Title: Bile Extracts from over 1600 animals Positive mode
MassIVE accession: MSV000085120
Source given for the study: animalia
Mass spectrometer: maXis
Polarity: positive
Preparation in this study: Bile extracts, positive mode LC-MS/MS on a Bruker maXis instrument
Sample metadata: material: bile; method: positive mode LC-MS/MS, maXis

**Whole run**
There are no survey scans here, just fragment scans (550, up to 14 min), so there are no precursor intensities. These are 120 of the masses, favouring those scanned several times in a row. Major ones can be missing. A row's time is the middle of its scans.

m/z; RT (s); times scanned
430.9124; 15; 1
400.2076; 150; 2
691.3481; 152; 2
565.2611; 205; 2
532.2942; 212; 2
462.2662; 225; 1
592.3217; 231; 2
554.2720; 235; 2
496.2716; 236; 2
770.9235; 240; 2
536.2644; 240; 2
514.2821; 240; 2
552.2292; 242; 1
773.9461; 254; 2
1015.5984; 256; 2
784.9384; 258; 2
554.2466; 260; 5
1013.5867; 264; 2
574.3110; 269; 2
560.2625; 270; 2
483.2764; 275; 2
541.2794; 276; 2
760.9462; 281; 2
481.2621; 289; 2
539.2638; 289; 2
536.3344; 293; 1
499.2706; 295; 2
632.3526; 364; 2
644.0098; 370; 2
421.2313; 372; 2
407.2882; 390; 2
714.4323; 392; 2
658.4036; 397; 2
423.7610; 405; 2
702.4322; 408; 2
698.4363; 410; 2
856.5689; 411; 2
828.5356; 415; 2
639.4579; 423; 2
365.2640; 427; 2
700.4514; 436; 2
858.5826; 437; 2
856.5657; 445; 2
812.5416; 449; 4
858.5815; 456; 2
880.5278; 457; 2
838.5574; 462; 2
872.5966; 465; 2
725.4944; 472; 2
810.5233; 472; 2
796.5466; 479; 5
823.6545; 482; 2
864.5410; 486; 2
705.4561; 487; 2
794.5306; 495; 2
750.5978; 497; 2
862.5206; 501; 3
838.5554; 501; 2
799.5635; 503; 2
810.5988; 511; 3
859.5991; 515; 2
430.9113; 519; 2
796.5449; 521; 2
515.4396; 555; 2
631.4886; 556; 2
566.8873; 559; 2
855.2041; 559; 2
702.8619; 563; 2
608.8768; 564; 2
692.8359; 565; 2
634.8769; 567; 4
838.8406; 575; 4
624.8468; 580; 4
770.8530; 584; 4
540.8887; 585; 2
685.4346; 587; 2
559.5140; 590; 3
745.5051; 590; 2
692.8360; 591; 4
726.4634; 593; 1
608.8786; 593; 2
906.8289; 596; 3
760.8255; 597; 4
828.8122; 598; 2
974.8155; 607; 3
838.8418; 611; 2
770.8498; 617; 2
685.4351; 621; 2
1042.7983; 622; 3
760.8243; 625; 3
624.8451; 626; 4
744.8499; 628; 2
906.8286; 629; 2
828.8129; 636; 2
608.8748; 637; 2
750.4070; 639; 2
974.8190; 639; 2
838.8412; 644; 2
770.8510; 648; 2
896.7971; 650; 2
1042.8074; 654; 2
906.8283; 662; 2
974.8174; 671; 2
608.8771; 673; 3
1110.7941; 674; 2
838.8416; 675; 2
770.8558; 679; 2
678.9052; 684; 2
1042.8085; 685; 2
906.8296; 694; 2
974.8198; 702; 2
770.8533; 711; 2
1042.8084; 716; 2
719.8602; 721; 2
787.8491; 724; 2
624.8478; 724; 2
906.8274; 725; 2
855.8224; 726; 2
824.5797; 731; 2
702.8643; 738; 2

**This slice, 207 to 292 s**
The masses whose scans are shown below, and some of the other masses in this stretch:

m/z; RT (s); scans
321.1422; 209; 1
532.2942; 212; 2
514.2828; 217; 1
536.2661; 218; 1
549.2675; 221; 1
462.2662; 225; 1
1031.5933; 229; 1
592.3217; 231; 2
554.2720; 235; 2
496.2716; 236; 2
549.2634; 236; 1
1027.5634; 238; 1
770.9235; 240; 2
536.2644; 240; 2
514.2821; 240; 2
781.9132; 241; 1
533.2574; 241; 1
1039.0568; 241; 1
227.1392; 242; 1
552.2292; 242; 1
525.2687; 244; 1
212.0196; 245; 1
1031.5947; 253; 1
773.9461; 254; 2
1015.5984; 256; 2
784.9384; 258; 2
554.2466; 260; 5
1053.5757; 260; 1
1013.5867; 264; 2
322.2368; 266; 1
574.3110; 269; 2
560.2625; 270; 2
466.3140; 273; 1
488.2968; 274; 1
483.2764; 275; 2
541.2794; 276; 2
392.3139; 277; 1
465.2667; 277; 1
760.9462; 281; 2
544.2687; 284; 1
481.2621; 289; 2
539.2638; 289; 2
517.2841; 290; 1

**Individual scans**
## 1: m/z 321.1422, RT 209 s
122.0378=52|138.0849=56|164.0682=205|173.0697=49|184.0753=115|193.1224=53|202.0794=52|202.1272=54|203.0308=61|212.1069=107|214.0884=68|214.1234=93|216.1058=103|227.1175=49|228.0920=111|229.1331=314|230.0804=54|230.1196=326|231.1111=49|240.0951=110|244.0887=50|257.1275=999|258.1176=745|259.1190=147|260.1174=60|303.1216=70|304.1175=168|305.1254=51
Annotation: Ion C16H21N2O5+, likely [M+H]+ of C16H20N2O5; structure open.
Annotated peaks: 304.1175: C16H18NO5+ (NH3 lost); 257.1275: C15H17N2O2+ (CH2O2 + H2O lost); 230.0804: C13H12NO3+ (C3H9NO2 lost); 229.1331: C14H17N2O+ (C2H4O4 lost); 227.1175: C14H15N2O+ (C2H6O4 lost); 214.1234: C14H16NO+; 212.1069: C14H14NO+; 193.1224: C12H17O2+; 173.0697: C10H9N2O+

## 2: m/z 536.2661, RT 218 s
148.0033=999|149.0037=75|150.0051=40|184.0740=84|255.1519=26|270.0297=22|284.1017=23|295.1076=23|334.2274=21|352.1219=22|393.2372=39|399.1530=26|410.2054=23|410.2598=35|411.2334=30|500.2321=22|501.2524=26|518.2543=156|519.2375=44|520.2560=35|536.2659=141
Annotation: [M+Na]+ of C26H43NO7S; a weak lead is CC(CCC(=O)NCCS(=O)(=O)O)C1CCC2C3C(O)CC4CC(O)CCC4(C)C3CC(=O)C12C or something close to it. Class: Steroids and steroid derivatives.
Annotated peaks: 536.2659: C26H43NNaO7S+ (precursor); 519.2375: C26H40NaO7S+ (NH3 lost); 518.2543: C26H41NNaO6S+ (H2O lost)

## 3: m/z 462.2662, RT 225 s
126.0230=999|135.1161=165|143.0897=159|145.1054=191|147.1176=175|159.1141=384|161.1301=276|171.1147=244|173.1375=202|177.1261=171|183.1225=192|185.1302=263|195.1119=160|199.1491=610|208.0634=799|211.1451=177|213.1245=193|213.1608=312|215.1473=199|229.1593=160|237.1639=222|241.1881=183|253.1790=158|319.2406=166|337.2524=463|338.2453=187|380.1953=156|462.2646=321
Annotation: The ion is C26H40NO4S+.

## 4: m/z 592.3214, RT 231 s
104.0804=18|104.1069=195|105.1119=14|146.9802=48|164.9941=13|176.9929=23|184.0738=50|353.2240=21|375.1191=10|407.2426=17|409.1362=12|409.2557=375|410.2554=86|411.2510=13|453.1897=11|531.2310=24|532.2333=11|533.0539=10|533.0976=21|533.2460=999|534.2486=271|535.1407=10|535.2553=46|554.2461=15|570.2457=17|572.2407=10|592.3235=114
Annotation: Tentatively the lipid LPC 18:1;O3 (C26H52NO10P, [M+Na]+). Another ion of the same compound would help confirm this.
Annotated peaks: 592.3235: C26H52NNaO10P+ (precursor); 533.2460: C23H43NaO10P+ (C3H9N lost); 104.1069: C5H14NO+

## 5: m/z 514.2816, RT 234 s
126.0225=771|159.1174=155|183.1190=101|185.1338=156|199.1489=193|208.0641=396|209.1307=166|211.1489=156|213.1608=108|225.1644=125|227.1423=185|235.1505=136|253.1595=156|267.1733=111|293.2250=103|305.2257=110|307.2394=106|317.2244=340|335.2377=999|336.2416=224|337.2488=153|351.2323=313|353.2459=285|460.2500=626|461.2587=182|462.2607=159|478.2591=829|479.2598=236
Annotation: [M+H]+ of C26H43NO7S; best candidate, uncertain: 7-oxo-taurodeoxycholate, CC(CCC(=O)NCCS(=O)(=O)O)C1CCC2C3C(=O)CC4CC(O)CCC4(C)C3CC(O)C12C. Class: Steroids and steroid derivatives.
Annotated peaks: 478.2591: C26H40NO5S+ (2 H2O lost); 460.2500: C26H38NO4S+ (3 H2O lost); 353.2459: C24H33O2+; 351.2323: C24H31O2+; 335.2377: C24H31O+; 317.2244: C24H29+; 305.2257: C23H29+; 267.1733: C19H23O+; 253.1595: C18H21O+; 235.1505: C15H23S+; 227.1423: C16H19O+; 225.1644: C17H21+; 211.1489: C16H19+; 208.0641: C7H14NO4S+; 199.1489: C15H19+; 183.1190: C11H19S+; 159.1174: C12H15+; 126.0225: C2H8NO3S+
Chance of each structure for C26H43NO7S [M+H]+: 7-oxo-taurodeoxycholate, CC(CCC(=O)NCCS(=O)(=O)O)C1CCC2C3C(=O)CC4CC(O)CCC4(C)C3CC(O)C12C, p=0.51; none of these, p=0.49

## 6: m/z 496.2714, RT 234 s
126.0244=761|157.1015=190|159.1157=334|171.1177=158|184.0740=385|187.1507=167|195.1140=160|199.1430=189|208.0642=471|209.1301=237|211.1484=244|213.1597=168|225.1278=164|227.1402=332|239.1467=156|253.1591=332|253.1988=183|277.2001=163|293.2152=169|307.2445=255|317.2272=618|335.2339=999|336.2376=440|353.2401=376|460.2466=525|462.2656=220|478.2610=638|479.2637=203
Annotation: Elutes with scan 5, and together they fit one molecule, C26H43NO7S, as [M+H]+ there and [M+H-H2O]+ here. From this scan alone: Precursor loses H2O to 478.2610. Low-mass fragments fit 171.1177 C13H15+, 157.1015 C12H13+. Formula: undetermined. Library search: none.

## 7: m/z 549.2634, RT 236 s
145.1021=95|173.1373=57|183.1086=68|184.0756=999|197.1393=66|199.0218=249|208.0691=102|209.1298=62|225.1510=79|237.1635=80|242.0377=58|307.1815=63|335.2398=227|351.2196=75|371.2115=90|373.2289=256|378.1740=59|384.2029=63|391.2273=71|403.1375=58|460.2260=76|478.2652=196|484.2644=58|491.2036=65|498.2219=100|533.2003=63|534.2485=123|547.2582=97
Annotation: Low-mass fragments fit 145.1021 C11H13+. Formula: undetermined. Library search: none.

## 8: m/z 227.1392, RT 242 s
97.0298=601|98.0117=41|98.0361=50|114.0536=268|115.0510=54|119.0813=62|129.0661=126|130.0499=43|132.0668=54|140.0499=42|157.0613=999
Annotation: [M+H]+ of C11H18N2O3; best candidate, uncertain: pentobarbital, CCCC(C)C1(CC)C(=O)NC(=O)NC1=O. Class: Azolidines.
Annotated peaks: 157.0613: C6H9N2O3+ (C5H10 lost); 130.0499: C5H8NO3+ (C6H11N lost); 129.0661: C5H9N2O2+ (C6H10O lost); 119.0813: C4H11N2O2+; 115.0510: C4H7N2O2+
Chance of each structure for C11H18N2O3 [M+H]+: pentobarbital, CCCC(C)C1(CC)C(=O)NC(=O)NC1=O, p=0.57; 5-ethyl-5-pentan-3-yl-1,3-diazinane-2,4,6-trione, CCC(CC)C1(CC)C(=O)NC(=O)NC1=O, p=0.06; Amobarbital, CCC1(CCC(C)C)C(=O)N=C(O)NC1=O, p=0.06; 5-ethyl-1-pentan-2-yl-1,3-diazinane-2,4,6-trione, CCCC(C)N1C(=O)NC(=O)C(CC)C1=O, p=0.05; none of these, p=0.26

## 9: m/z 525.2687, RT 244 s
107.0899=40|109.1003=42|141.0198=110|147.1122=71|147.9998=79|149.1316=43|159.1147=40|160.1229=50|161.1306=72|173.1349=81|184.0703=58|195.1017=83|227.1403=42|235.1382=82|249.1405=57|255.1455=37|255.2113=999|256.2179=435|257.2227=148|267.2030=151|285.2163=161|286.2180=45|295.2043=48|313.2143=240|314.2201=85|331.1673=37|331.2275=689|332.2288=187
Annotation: Tentative composition C27H41O10+. This scan alone may not settle the call.
Annotated peaks: 331.2275: C21H31O3+; 313.2143: C21H29O2+; 295.2043: C21H27O+; 256.2179: C19H28+•; 255.2113: C19H27+; 195.1017: C11H15O3+; 149.1316: C11H17+; 109.1003: C8H13+
Chance of each structure for C27H40O10 [M+H]+: CC12CC(=O)C3C(CCC4CC(O)CCC43C)C1CCC2C(=O)COC1OC(C(=O)O)C(O)C(O)C1O, p=0.06; CC12CC(=O)C3C(CCC4CC(OC5OC(C(=O)O)C(O)C(O)C5O)CCC43C)C1CCC2C(=O)CO, p=0.05; none of these, p=0.89

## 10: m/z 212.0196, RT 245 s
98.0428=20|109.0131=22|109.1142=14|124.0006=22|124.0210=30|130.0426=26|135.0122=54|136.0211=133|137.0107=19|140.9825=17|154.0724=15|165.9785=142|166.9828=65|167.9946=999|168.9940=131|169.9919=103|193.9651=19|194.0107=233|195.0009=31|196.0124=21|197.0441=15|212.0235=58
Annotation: The ion is C9H10NOS2+. This scan alone may not settle the call.

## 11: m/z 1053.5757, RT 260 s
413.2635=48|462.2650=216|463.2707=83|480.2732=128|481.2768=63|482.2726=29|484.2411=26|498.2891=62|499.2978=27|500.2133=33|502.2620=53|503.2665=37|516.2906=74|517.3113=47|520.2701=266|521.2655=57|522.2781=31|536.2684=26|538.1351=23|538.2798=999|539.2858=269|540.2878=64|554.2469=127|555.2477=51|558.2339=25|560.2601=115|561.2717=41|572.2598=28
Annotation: The ion is C52H90N2NaO14S2+. Much of the strong signal is not assigned to this ion.

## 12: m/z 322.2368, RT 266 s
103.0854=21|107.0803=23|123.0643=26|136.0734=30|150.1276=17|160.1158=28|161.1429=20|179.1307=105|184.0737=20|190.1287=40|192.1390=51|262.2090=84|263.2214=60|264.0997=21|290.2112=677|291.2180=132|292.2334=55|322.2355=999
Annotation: Tentative composition C19H32NO3+. This scan alone may not settle the call.
Annotated peaks: 322.2355: C19H32NO3+ (precursor); 291.2180: C18H29NO2+•; 290.2112: C18H28NO2+ (CH4O lost); 192.1390: C12H18NO+; 179.1307: C11H17NO+•

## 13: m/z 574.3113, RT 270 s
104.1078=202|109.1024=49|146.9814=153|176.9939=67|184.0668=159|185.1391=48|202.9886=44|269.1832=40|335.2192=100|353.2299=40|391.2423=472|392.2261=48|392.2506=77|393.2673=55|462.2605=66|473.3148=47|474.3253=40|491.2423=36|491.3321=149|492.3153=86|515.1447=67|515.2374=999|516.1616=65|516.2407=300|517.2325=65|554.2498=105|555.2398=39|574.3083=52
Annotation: Tentatively the lipid PC 18:1;O (C26H50NO9P, [M+Na]+).
Annotated peaks: 574.3083: C26H50NNaO9P+ (precursor); 515.2374: C23H41NaO9P+ (C3H9N lost); 335.2192: C18H32NaO4+; 146.9814: C2H5NaO4P+; 104.1078: C5H14NO+

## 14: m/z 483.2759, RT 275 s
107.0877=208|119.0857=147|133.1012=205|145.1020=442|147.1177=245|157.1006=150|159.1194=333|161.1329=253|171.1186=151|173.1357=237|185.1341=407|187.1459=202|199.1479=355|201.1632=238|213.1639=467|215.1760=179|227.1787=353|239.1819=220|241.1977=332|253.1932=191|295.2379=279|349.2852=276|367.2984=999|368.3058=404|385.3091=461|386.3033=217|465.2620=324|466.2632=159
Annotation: Ion C26H43O6S+, likely [M+H-2H2O]+ of C26H46O8S; structure open.

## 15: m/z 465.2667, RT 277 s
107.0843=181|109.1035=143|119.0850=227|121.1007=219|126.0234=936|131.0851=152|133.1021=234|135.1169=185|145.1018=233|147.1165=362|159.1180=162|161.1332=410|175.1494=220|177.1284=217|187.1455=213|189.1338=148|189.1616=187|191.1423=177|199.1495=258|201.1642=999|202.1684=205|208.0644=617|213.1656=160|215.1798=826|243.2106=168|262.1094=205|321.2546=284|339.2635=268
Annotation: Ion C26H41O5S+, likely [M+H-2H2O]+ of C26H44O7S; structure open. Class: Steroids and steroid derivatives.
Annotated peaks: 243.2106: C18H27+; 215.1798: C16H23+; 201.1642: C15H21+; 191.1423: C13H19O+; 177.1284: C12H17O+; 161.1332: C12H17+; 147.1165: C11H15+; 145.1018: C11H13+; 135.1169: C10H15+; 133.1021: C10H13+; 131.0851: C10H11+; 121.1007: C9H13+; 119.0850: C9H11+
Chance of each structure for C26H44O7S [M+H-2H2O]+: CC(CCC(=O)OCCS(=O)(=O)O)C1CCC2C3C(O)CC4CC(O)CCC4(C)C3CCC12C (in silico), p=0.14; CCOC(=O)CCC(C)C1CCC2C3C(O)CC4CC(OS(=O)(=O)O)CCC4(C)C3CCC12C (in silico), p=0.05; CCC1C(O)C2C3CCC(C(C)CCC(=O)OS(=O)(=O)O)C3(C)CCC2C2(C)CCC(O)CC12, p=0.03; none of these, p=0.78

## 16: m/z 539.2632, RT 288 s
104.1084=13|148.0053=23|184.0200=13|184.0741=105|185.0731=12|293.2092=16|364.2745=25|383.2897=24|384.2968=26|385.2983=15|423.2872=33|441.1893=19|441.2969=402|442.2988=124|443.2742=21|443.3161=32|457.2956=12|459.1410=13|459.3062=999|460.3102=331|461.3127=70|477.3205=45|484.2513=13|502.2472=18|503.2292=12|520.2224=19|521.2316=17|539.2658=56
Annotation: Ion C26H44NaO8S+, likely [M+Na]+ of C26H44O8S; structure open. Class: Steroids and steroid derivatives.
Annotated peaks: 539.2658: C26H44NaO8S+ (precursor); 459.3062: C26H44NaO5+ (SO3 lost); 441.2969: C26H42NaO4+ (H2O4S lost)

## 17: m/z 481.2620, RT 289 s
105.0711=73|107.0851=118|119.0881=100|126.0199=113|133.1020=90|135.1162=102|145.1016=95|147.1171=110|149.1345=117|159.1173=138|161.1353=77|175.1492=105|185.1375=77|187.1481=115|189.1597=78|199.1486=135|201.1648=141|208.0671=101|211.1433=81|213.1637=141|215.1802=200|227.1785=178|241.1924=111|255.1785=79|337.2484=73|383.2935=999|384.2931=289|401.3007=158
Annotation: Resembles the [M+H-2H2O]+ spectrum of CARP toxin (CC(CCCC(CO)COS(=O)(=O)O)C1CCC2C3C(O)CC4CC(O)CCC4(C)C3CC(O)C12C, m/z 497.2931); the precursor differs by -CH4. Ion formula C26H41O6S+. The scaffold is a hypothesis.
Annotated peaks: 383.2935: C26H39O2+ (H2O4S lost); 255.1785: C15H27OS+; 227.1785: C17H23+; 215.1802: C16H23+; 213.1637: C16H21+; 201.1648: C15H21+; 199.1486: C15H19+; 187.1481: C14H19+; 161.1353: C9H21S+; 159.1173: C12H15+; 147.1171: C11H15+; 145.1016: C11H13+; 135.1162: C10H15+; 133.1020: C10H13+; 119.0881: C6H15S+; 107.0851: C8H11+

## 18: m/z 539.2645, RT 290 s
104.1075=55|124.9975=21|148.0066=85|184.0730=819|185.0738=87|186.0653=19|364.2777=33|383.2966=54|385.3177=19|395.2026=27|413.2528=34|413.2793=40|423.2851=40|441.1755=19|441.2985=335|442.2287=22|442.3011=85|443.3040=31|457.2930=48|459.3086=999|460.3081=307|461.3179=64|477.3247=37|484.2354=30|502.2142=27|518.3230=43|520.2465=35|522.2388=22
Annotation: Precursor loses SO3 to 459.3086. Low-mass fragments fit 104.1075 C5H14NO+. Formula: undetermined. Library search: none.

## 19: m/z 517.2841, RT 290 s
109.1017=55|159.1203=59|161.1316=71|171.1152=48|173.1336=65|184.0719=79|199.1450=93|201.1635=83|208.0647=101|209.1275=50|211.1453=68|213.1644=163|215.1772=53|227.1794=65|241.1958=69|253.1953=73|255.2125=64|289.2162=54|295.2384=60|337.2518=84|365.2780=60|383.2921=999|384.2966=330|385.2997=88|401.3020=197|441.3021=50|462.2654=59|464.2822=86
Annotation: Appears at about the same time as scan 16, and together they fit one molecule, C26H44O8S, as [M+Na]+ there and [M+H]+ here. The ion is then C26H45O8S+.

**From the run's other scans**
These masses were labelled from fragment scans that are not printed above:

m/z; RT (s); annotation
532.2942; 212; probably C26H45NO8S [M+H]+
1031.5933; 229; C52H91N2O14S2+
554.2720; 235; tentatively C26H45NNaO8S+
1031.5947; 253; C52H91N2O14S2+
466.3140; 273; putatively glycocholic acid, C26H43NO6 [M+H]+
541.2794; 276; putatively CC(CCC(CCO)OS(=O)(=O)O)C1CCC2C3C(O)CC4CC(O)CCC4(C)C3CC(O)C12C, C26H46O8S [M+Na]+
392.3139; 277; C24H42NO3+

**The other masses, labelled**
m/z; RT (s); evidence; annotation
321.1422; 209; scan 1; probably C16H20N2O5 [M+H]+
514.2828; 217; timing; probably [M+H]+ of the molecule that gives 536.2661 (C26H43NO7S)
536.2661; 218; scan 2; tentatively CC(CCC(=O)NCCS(=O)(=O)O)C1CCC2C3C(O)CC4CC(O)CCC4(C)C3CC(=O)C12C or an isomer, C26H43NO7S [M+Na]+
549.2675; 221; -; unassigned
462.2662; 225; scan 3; probably C26H40NO4S+
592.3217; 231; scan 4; tentatively LPC 18:1;O3, C26H52NO10P [M+Na]+
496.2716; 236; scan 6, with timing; probably [M+H-H2O]+ of the molecule that gives 514.2821 (tentatively 7-oxo-taurodeoxycholate)
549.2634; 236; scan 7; unassigned
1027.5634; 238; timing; probably [2M+H]+ of the molecule that gives 514.2821 (tentatively 7-oxo-taurodeoxycholate)
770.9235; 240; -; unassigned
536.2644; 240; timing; probably [M+Na]+ of the molecule that gives 514.2821 (tentatively 7-oxo-taurodeoxycholate)
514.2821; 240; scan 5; tentatively 7-oxo-taurodeoxycholate, C26H43NO7S [M+H]+
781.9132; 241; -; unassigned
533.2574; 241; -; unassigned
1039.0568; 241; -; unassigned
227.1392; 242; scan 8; tentatively pentobarbital, C11H18N2O3 [M+H]+
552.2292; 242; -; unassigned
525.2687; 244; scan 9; tentatively C27H41O10+
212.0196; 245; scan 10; probably C9H10NOS2+
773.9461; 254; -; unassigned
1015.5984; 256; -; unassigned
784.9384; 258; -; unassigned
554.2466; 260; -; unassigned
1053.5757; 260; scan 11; probably C52H90N2NaO14S2+ (the spectrum may be mixed)
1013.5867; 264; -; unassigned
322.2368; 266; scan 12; tentatively C19H32NO3+
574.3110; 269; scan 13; tentatively PC 18:1;O, C26H50NO9P [M+Na]+
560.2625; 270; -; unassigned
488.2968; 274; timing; probably [M+Na]+ of the molecule that gives 466.3140 (putatively glycocholic acid)
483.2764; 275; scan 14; probably C26H46O8S [M+H-2H2O]+
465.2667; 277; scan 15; probably C26H44O7S [M+H-2H2O]+
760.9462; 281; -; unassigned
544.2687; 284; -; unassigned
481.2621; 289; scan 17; C26H41O6S+
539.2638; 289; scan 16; probably C26H44O8S [M+Na]+
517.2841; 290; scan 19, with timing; probably [M+H]+ of the molecule that gives 539.2638 (C26H44O8S)

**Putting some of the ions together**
- At 218 s, 2 masses probably come from one molecule, tentatively CC(CCC(=O)NCCS(=O)(=O)O)C1CCC2C3C(O)CC4CC(O)CCC4(C)C3CC(=O)C12C or an isomer (C26H43NO7S): 536.2661 [M+Na]+ and 514.2828 [M+H]+.
- At 240 s, 4 masses probably come from one molecule, tentatively 7-oxo-taurodeoxycholate (C26H43NO7S): 514.2821 [M+H]+, 536.2644 [M+Na]+, 496.2716 [M+H-H2O]+ and 1027.5634 [2M+H]+.
- At 273 s, 2 masses probably come from one molecule, putatively glycocholic acid (C26H43NO6): 466.3140 [M+H]+ and 488.2968 [M+Na]+.
- At 289 s, 2 masses probably come from one molecule, C26H44O8S: 539.2638 [M+Na]+ and 517.2841 [M+H]+.